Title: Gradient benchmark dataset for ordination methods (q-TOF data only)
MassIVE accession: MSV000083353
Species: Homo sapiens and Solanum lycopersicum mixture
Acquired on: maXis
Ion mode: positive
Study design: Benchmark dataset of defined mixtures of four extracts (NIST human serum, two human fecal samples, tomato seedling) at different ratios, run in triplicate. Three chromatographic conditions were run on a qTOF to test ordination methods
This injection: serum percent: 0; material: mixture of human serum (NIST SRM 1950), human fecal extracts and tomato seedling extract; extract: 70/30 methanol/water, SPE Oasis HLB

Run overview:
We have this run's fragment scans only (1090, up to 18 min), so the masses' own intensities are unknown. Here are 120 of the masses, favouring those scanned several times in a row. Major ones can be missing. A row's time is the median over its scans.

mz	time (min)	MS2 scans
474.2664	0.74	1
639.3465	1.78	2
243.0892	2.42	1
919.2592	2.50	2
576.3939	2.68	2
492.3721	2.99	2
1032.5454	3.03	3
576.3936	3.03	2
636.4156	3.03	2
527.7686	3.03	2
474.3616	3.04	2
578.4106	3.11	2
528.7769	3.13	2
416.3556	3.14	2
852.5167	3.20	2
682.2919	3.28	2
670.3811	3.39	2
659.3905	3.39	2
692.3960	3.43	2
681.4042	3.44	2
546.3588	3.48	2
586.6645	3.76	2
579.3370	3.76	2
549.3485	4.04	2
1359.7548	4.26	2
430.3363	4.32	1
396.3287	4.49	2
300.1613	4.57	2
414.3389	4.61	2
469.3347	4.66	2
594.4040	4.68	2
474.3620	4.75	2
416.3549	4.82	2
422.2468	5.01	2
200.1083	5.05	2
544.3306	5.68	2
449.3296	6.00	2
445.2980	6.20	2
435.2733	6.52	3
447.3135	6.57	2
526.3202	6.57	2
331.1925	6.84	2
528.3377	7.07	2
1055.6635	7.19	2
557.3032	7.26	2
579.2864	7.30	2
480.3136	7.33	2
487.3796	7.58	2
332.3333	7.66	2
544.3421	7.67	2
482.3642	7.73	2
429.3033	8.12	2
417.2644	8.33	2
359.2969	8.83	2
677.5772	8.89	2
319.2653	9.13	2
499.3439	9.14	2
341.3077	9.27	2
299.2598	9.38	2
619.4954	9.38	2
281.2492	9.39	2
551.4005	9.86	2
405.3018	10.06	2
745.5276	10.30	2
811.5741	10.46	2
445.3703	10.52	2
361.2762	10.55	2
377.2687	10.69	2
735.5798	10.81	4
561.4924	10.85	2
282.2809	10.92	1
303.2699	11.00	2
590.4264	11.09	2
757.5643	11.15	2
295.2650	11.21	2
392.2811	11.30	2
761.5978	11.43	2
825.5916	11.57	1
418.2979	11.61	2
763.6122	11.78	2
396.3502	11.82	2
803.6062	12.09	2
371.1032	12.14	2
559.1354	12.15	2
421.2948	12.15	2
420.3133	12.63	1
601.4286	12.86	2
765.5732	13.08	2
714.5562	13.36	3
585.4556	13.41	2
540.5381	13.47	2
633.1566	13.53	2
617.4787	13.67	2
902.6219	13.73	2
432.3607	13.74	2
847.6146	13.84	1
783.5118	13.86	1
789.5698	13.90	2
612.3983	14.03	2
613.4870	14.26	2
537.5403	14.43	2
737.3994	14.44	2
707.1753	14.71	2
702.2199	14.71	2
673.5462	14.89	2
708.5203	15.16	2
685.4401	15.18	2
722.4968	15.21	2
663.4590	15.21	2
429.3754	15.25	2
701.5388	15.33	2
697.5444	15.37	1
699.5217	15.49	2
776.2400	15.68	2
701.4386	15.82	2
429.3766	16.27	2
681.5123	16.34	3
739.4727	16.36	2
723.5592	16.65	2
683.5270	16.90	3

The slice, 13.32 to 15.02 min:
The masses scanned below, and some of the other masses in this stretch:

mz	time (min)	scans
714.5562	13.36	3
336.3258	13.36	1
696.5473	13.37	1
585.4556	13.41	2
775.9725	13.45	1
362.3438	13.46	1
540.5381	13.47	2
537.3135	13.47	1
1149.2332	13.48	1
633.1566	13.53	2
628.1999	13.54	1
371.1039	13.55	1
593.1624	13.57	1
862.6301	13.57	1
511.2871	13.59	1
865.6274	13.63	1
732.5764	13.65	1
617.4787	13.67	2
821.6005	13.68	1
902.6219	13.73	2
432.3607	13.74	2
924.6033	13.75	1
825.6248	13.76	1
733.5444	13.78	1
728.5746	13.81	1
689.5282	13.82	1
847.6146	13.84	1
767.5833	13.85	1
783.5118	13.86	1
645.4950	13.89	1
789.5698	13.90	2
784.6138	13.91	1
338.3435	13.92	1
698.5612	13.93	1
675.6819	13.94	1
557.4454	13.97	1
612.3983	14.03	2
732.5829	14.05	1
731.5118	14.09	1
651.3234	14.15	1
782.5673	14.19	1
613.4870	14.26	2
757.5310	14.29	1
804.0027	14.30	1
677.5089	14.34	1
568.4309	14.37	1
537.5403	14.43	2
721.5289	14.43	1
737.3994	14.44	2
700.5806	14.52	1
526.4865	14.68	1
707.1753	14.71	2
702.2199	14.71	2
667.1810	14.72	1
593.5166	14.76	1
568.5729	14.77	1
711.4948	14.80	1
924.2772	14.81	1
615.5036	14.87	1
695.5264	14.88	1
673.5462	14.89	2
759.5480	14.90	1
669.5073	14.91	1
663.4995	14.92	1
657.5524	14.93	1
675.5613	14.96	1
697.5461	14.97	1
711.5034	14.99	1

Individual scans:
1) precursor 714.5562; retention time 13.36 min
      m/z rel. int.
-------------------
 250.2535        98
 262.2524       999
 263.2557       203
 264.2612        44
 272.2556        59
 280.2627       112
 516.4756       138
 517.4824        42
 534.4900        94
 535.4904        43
C40H76NO9+; most likely C40H75NO9 as [M+H]+. No structure assigned. Likely class: Sphingolipids.
Peaks:
- 517.4824 C31H65O5+
- 516.4756 C34H62NO2+
- 280.2627 C18H34NO+
- 262.2524 C18H32N+
- 250.2535 C17H32N+

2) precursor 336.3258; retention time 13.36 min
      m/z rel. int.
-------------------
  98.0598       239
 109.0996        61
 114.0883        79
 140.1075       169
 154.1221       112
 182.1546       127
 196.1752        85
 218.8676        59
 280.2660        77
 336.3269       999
Low-mass fragments fit 154.1221 C9H16NO+, 98.0598 C5H8NO+.

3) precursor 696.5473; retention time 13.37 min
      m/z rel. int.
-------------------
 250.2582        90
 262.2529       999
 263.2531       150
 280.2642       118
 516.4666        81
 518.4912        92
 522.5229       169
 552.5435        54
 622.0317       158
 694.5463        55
Elutes with scan 1, and together they fit one molecule, C40H75NO9, as [M+H]+ there and [M+H-H2O]+ here. So this ion is probably C40H74NO8+.
Peaks:
- 522.5229 C34H68NO2+
- 518.4912 C34H64NO2+
- 280.2642 C18H34NO+
- 262.2529 C18H32N+

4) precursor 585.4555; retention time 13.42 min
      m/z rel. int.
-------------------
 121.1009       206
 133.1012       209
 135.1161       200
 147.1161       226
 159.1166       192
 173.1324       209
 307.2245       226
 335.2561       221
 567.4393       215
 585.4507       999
The ion is C37H61O5+. Likely class: Glycerolipids.
Peaks:
- 585.4507 C37H61O5+ precursor
- 567.4393 C37H59O4+ (H2O lost)
- 335.2561 C21H35O3+
- 173.1324 C13H17+
- 159.1166 C12H15+
- 147.1161 C11H15+
- 135.1161 C10H15+
- 133.1012 C10H13+
- 121.1009 C9H13+

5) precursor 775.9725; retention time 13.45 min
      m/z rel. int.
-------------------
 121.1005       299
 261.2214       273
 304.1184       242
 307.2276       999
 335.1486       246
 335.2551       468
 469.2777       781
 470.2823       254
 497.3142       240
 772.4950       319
Low-mass fragments fit 121.1005 C9H13+.

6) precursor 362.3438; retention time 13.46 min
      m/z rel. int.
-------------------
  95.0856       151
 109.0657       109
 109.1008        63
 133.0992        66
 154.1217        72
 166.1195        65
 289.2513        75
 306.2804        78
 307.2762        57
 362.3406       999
Tentative composition C24H44NO+.

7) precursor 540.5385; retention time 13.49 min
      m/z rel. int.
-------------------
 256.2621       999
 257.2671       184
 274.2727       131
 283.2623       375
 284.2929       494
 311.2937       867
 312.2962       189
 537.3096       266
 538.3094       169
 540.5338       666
The ion is C34H70NO3+.
Peaks:
- 540.5338 C34H70NO3+ precursor
- 311.2937 C20H39O2+
- 284.2929 C18H38NO+
- 283.2623 C18H35O2+
- 274.2727 C16H36NO2+
- 256.2621 C16H34NO+

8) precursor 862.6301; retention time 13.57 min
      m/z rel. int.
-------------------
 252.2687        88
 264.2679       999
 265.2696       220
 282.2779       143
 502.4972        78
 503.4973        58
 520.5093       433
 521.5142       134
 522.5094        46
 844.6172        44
C46H88NO13+; most likely C46H87NO13 as [M+H]+. No structure assigned. Likely class: Sphingolipids.
Peaks:
- 520.5093 C34H66NO2+
- 502.4972 C34H64NO+
- 282.2779 C18H36NO+
- 264.2679 C18H34N+
- 252.2687 C17H34N+

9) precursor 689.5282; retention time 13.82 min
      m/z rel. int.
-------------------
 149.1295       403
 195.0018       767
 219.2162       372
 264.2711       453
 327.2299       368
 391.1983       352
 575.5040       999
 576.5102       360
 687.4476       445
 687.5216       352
Tentative composition C37H74N2O7P+. This scan alone may not settle the call.

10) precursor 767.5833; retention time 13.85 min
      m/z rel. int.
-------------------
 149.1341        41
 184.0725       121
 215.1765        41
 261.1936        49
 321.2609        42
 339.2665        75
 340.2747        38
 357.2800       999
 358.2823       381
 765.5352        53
Tentative composition C48H79O7+. This scan alone may not settle the call.

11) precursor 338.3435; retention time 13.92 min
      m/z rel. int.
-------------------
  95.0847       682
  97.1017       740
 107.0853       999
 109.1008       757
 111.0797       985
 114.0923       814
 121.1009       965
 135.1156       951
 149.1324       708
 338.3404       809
C22H44NO+; most likely C22H43NO as [M+H]+. No structure assigned. Likely class: Fatty Acyls.
Peaks:
- 338.3404 C22H44NO+ precursor
- 149.1324 C11H17+
- 135.1156 C10H15+
- 121.1009 C9H13+
- 111.0797 C7H11O+
- 109.1008 C8H13+
- 107.0853 C8H11+
- 97.1017 C7H13+
- 95.0847 C7H11+

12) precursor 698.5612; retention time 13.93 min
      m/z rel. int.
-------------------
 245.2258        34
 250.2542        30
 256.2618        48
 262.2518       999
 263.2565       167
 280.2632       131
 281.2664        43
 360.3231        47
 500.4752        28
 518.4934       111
C40H76NO8+; most likely C40H75NO8 as [M+H]+. No structure assigned. Likely class: Sphingolipids.
Peaks:
- 518.4934 C34H64NO2+
- 280.2632 C18H34NO+
- 262.2518 C18H32N+
- 256.2618 C16H34NO+

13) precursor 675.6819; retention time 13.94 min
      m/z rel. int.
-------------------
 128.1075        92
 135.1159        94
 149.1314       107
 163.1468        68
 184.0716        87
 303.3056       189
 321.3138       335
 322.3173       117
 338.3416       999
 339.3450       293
Elutes with scan 11, and together they fit one molecule, C22H43NO, as [M+H]+ there and [2M+H]+ here. So this ion is probably C44H87N2O2+.
Peaks:
- 338.3416 C22H44NO+
- 321.3138 C22H41O+
- 163.1468 C12H19+
- 149.1314 C11H17+
- 135.1159 C10H15+
- 128.1075 C7H14NO+

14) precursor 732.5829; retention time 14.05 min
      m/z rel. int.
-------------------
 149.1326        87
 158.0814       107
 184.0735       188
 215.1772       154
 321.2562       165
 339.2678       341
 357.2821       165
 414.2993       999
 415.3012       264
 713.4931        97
C44H78NO7+; most likely C44H77NO7 as [M+H]+. No structure assigned. This scan alone may not settle the call.
Peaks:
- 414.2993 C26H40NO3+
- 339.2678 C24H35O+
- 321.2562 C24H33+
- 158.0814 C7H12NO3+
- 149.1326 C11H17+
Chance of each structure for C44H77NO7 [M+H]+:
- CCCCCCC(O)CCCCCCCCCCC(=O)OC1CCC2(C)C(CCC3C2CC(O)C2(C)C(C(C)CCC(=O)NCC(=O)O)CCC32)C1 (in silico) 0.13
- something else 0.87

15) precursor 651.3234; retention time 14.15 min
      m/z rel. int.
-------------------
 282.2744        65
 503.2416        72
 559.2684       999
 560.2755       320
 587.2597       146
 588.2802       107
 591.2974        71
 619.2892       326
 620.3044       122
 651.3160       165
C38H43N4O6+; most likely C38H42N4O6 as [M+H]+. No structure assigned. Likely class: Tetrapyrroles and derivatives.
Peaks:
- 651.3160 C38H43N4O6+ precursor
- 619.2892 C37H39N4O5+ (CH4O lost)
- 591.2974 C36H39N4O4+ (C2H4O2 lost)
- 560.2755 C32H38N3O6+ (C6H5N lost)
- 559.2684 C35H35N4O3+ (C3H8O3 lost)

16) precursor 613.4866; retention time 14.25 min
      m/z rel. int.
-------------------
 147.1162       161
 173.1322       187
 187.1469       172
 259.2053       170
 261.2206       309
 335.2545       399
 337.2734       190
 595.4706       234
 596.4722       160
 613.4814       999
The ion is C39H65O5+. Likely class: Glycerolipids.
Peaks:
- 613.4814 C39H65O5+ precursor
- 595.4706 C39H63O4+ (H2O lost)
- 337.2734 C21H37O3+
- 261.2206 C18H29O+
- 259.2053 C18H27O+
- 187.1469 C14H19+
- 173.1322 C13H17+
- 147.1162 C11H15+

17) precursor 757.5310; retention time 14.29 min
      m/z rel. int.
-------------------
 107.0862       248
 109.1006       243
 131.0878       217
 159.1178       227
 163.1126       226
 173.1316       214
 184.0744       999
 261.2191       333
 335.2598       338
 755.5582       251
Low-mass fragments fit 173.1316 C13H17+, 109.1006 C8H13+.

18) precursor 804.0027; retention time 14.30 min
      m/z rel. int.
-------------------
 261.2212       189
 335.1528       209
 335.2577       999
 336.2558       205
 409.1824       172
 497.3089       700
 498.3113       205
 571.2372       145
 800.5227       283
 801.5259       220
No confident match or formula.

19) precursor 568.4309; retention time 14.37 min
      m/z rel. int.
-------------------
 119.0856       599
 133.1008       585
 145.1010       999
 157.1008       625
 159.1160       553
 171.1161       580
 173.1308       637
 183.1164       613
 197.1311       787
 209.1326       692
Low-mass fragments fit 171.1161 C13H15+, 159.1160 C12H15+, 157.1008 C12H13+, 145.1010 C11H13+, 133.1008 C10H13+, 119.0856 C9H11+.

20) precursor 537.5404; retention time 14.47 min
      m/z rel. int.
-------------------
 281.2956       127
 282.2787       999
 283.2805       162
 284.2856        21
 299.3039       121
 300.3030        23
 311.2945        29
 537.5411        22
[M+H]+ of C34H68N2O2; a weak lead is N-[2-(hexadecanoylamino)ethyl]hexadecanamide, CCCCCCCCCCCCCCCC(=O)NCCNC(=O)CCCCCCCCCCCCCCC or something close to it. Likely class: Fatty Acyls.
Peaks:
- 299.3039 C18H39N2O+
- 282.2787 C18H36NO+
- 281.2956 C18H37N2+
Chance of each structure for C34H68N2O2 [M+H]+:
- N-[2-(hexadecanoylamino)ethyl]hexadecanamide, CCCCCCCCCCCCCCCC(=O)NCCNC(=O)CCCCCCCCCCCCCCC 0.40
- something else 0.60

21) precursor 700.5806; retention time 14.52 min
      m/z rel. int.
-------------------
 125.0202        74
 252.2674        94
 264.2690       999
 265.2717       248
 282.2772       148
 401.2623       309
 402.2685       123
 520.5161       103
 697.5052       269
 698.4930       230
[M+H]+ of HexCer 18:1;O2/16:0, C40H77NO8 (rule-based lipid annotation).
Peaks:
- 264.2690 C18H34N+
- 252.2674 C17H34N+

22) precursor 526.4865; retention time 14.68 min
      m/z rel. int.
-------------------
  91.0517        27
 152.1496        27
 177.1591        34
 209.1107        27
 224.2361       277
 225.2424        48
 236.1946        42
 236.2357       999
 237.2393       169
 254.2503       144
Tentative composition C32H64NO4+. This scan alone may not settle the call.
Peaks:
- 236.2357 C16H30N+
- 224.2361 C15H30N+

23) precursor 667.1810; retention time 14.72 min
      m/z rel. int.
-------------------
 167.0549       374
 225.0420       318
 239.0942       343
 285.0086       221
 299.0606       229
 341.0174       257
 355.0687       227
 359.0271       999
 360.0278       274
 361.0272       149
Likely siloxane background ion.

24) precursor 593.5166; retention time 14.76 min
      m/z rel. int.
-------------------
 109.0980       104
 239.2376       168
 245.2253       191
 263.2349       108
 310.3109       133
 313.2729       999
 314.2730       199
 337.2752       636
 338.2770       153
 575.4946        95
Tentative composition C37H69O5+. This scan alone may not settle the call.

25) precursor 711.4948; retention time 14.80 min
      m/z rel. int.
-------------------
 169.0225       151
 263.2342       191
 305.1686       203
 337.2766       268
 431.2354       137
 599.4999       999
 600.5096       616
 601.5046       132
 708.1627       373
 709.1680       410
Not annotated.

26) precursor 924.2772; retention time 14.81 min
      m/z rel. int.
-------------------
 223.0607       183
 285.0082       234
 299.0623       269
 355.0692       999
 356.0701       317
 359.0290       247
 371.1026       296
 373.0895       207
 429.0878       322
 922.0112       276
Likely siloxane background ion.

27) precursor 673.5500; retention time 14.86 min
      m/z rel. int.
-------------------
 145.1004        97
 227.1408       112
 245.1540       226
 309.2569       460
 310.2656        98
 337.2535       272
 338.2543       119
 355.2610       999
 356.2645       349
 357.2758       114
Low-mass fragments fit 145.1004 C11H13+.

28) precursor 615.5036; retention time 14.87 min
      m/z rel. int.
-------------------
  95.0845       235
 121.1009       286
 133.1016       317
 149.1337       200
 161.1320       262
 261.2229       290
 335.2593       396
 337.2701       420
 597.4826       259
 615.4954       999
The ion is C39H67O5+. This scan alone may not settle the call.

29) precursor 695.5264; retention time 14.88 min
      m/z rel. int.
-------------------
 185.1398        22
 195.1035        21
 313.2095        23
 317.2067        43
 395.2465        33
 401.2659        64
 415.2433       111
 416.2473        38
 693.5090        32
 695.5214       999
C42H72NaO6+; most likely C42H72O6 as [M+Na]+. No structure assigned. Likely class: Steroids and steroid derivatives. This ion alone may not settle the call.
Peaks:
- 695.5214 C42H72NaO6+ precursor
- 415.2433 C23H36NaO5+
- 401.2659 C23H38NaO4+
- 317.2067 C18H30NaO3+

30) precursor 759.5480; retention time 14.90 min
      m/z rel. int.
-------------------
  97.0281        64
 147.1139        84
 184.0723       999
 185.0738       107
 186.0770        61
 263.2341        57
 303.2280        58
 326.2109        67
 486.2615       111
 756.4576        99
Tentative composition C44H76N2O6P+.
Peaks:
- 486.2615 C27H39N2O4P+•
- 326.2109 C21H28NO2+
- 184.0723 C5H15NO4P+
- 97.0281 C5H5O2+

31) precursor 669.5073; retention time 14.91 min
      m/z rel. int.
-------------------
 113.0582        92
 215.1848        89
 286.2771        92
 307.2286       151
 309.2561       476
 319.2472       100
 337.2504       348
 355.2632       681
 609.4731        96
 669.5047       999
No confident match or formula.

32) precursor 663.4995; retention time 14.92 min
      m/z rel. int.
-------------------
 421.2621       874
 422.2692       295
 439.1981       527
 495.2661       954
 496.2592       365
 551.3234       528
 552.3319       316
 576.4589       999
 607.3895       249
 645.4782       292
[M+Na]+ of C36H68N2O7; a weak lead is Topostin D (D640), CCCCCCCCCCCCCC(CC(=O)NCC(=O)NC(CO)C(=O)O)OC(=O)CCCCCCCCCCCC(C)C or something close to it.

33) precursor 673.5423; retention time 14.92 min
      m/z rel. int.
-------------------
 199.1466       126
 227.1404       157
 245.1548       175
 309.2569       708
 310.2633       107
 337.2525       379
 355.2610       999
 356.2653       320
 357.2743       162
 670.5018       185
Elutes with scan 29, and together they fit one molecule, C42H72O6, as [M+Na]+ there and [M+H]+ here. So this ion is probably C42H73O6+.
Peaks:
- 355.2610 C24H35O2+
- 337.2525 C24H33O+
- 309.2569 C23H33+

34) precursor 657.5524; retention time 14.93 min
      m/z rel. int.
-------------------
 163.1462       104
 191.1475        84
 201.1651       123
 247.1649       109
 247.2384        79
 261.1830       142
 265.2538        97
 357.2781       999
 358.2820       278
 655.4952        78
C42H73O5+; most likely C42H72O5 as [M+H]+. No structure assigned. This scan alone may not settle the call.
Peaks:
- 357.2781 C24H37O2+
Chance of each structure for C42H72O5 [M+H]+:
- CCCCCCCCC=CCCCCCCCC(=O)OC1CCC2(C)C(CCC3C2CC(O)C2(C)C(C(C)CCC(=O)O)CCC32)C1 0.13
- CCCCCCCCC=CCCCCCCCC(=O)OC1CCC2(C)C(C1)CC(O)C1C2CCC2(C)C(C(C)CCC(=O)O)CCC12 (in silico) 0.09
- CCCCCCCCC=CCCCCCCCC(=O)OC1CC2CC(O)CCC2(C)C2CCC3(C)C(C(C)CCC(=O)O)CCC3C12 0.04
- something else 0.74

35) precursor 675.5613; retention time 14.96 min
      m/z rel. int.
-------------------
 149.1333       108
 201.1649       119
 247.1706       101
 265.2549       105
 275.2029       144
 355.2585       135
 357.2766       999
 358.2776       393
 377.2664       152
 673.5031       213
Tentative composition C42H75O6+. This scan alone may not settle the call.

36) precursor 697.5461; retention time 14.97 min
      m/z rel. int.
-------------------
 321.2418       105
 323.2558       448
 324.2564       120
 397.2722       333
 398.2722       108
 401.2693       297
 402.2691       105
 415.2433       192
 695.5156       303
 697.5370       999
Tentative composition C42H74NaO6+. This scan alone may not settle the call.
Peaks:
- 697.5370 C42H74NaO6+ precursor
- 415.2433 C23H36NaO5+
- 401.2693 C25H37O4+
- 397.2722 C24H38NaO3+
- 323.2558 C18H36NaO3+
- 321.2418 C20H33O3+
Chance of each structure for C42H74O6 [M+Na]+:
- CCCCCCC(O)CCCCCCCCCCC(=O)OC1CCC2(C)C(CCC3C2CC(O)C2(C)C(C(C)CCC(=O)O)CCC32)C1 (in silico) 0.09
- CCCCCCC(O)CCCCCCCCCCC(=O)OC1CCC2(C)C(C1)CC(O)C1C2CCC2(C)C(C(C)CCC(=O)O)CCC12 (in silico) 0.03
- something else 0.88

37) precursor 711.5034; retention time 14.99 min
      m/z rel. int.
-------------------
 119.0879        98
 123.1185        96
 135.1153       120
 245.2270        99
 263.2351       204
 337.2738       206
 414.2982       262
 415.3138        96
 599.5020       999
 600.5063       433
[M+H]+ of C40H71O8P; a weak lead is CCC=CCC=CCC=CCC=CCCCCCCC(=O)OC(COC(=O)CCCCCCCCCCCCCCC)COP(=O)(O)OC or something close to it. This ion alone may not settle the call.
Peaks:
- 599.5020 C39H67O4+
- 337.2738 C21H37O3+

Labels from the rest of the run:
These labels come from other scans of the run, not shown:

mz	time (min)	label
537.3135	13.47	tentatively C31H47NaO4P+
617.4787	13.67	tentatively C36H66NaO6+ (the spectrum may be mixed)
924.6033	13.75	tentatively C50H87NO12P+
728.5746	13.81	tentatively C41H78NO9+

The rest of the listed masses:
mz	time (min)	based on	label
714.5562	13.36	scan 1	probably C40H75NO9 [M+H]+
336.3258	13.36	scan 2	unknown
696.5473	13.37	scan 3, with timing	probably [M+H-H2O]+ of the molecule that gives 714.5562 (C40H75NO9)
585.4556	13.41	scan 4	C37H61O5+
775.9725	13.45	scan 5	unknown
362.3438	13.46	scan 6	tentatively C24H44NO+
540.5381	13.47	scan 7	C34H70NO3+
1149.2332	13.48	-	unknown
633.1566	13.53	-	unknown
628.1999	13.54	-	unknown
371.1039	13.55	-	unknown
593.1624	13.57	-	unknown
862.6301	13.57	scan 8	probably C46H87NO13 [M+H]+
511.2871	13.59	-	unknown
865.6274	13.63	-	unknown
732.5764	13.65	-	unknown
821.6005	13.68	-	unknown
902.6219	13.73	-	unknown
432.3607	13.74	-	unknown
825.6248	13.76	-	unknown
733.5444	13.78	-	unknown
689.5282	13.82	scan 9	tentatively C37H74N2O7P+
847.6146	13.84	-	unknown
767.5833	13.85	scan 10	tentatively C48H79O7+
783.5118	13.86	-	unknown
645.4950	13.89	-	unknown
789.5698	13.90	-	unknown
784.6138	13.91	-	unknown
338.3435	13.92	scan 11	probably C22H43NO [M+H]+
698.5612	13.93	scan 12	probably C40H75NO8 [M+H]+
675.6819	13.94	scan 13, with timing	probably [2M+H]+ of the molecule that gives 338.3435 (C22H43NO)
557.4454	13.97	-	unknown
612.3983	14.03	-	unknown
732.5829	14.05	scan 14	probably C44H77NO7 [M+H]+
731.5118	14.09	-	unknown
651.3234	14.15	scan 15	probably C38H42N4O6 [M+H]+
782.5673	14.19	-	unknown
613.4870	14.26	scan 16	C39H65O5+
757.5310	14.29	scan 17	unknown
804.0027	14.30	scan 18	unknown
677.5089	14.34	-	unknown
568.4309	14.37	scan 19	unknown
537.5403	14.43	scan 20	tentatively N-[2-(hexadecanoylamino)ethyl]hexadecanamide or an isomer, C34H68N2O2 [M+H]+, usually a lab contaminant
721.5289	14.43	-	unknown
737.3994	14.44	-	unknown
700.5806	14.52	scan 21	HexCer 18:1;O2/16:0, C40H77NO8 [M+H]+
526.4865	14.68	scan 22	tentatively C32H64NO4+
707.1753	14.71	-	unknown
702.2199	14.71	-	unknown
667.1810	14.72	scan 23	probably a siloxane background ion
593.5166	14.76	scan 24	tentatively C37H69O5+
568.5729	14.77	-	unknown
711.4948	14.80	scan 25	unknown
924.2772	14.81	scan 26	probably a siloxane background ion
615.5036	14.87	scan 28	probably C39H67O5+
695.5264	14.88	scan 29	probably C42H72O6 [M+Na]+
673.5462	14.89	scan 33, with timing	probably [M+H]+ of the molecule that gives 695.5264 (C42H72O6)
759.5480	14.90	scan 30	tentatively C44H76N2O6P+
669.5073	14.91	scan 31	unknown
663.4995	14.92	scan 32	tentatively Topostin D (D640) or an isomer, C36H68N2O7 [M+Na]+
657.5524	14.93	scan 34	probably C42H72O5 [M+H]+
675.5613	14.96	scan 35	tentatively C42H75O6+
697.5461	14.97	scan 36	tentatively C42H74NaO6+
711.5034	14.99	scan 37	tentatively CCC=CCC=CCC=CCC=CCCCCCCC(=O)OC(COC(=O)CCCCCCCCCCCCCCC)COP(=O)(O)OC or an isomer, C40H71O8P [M+H]+

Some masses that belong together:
- At 13.36 min, 2 masses probably come from one molecule, C40H75NO9: 714.5562 [M+H]+ and 696.5473 [M+H-H2O]+.
- At 13.92 min, 2 masses probably come from one molecule, C22H43NO: 338.3435 [M+H]+ and 675.6819 [2M+H]+.
- At 14.88 min, 2 masses probably come from one molecule, C42H72O6: 695.5264 [M+Na]+ and 673.5462 [M+H]+.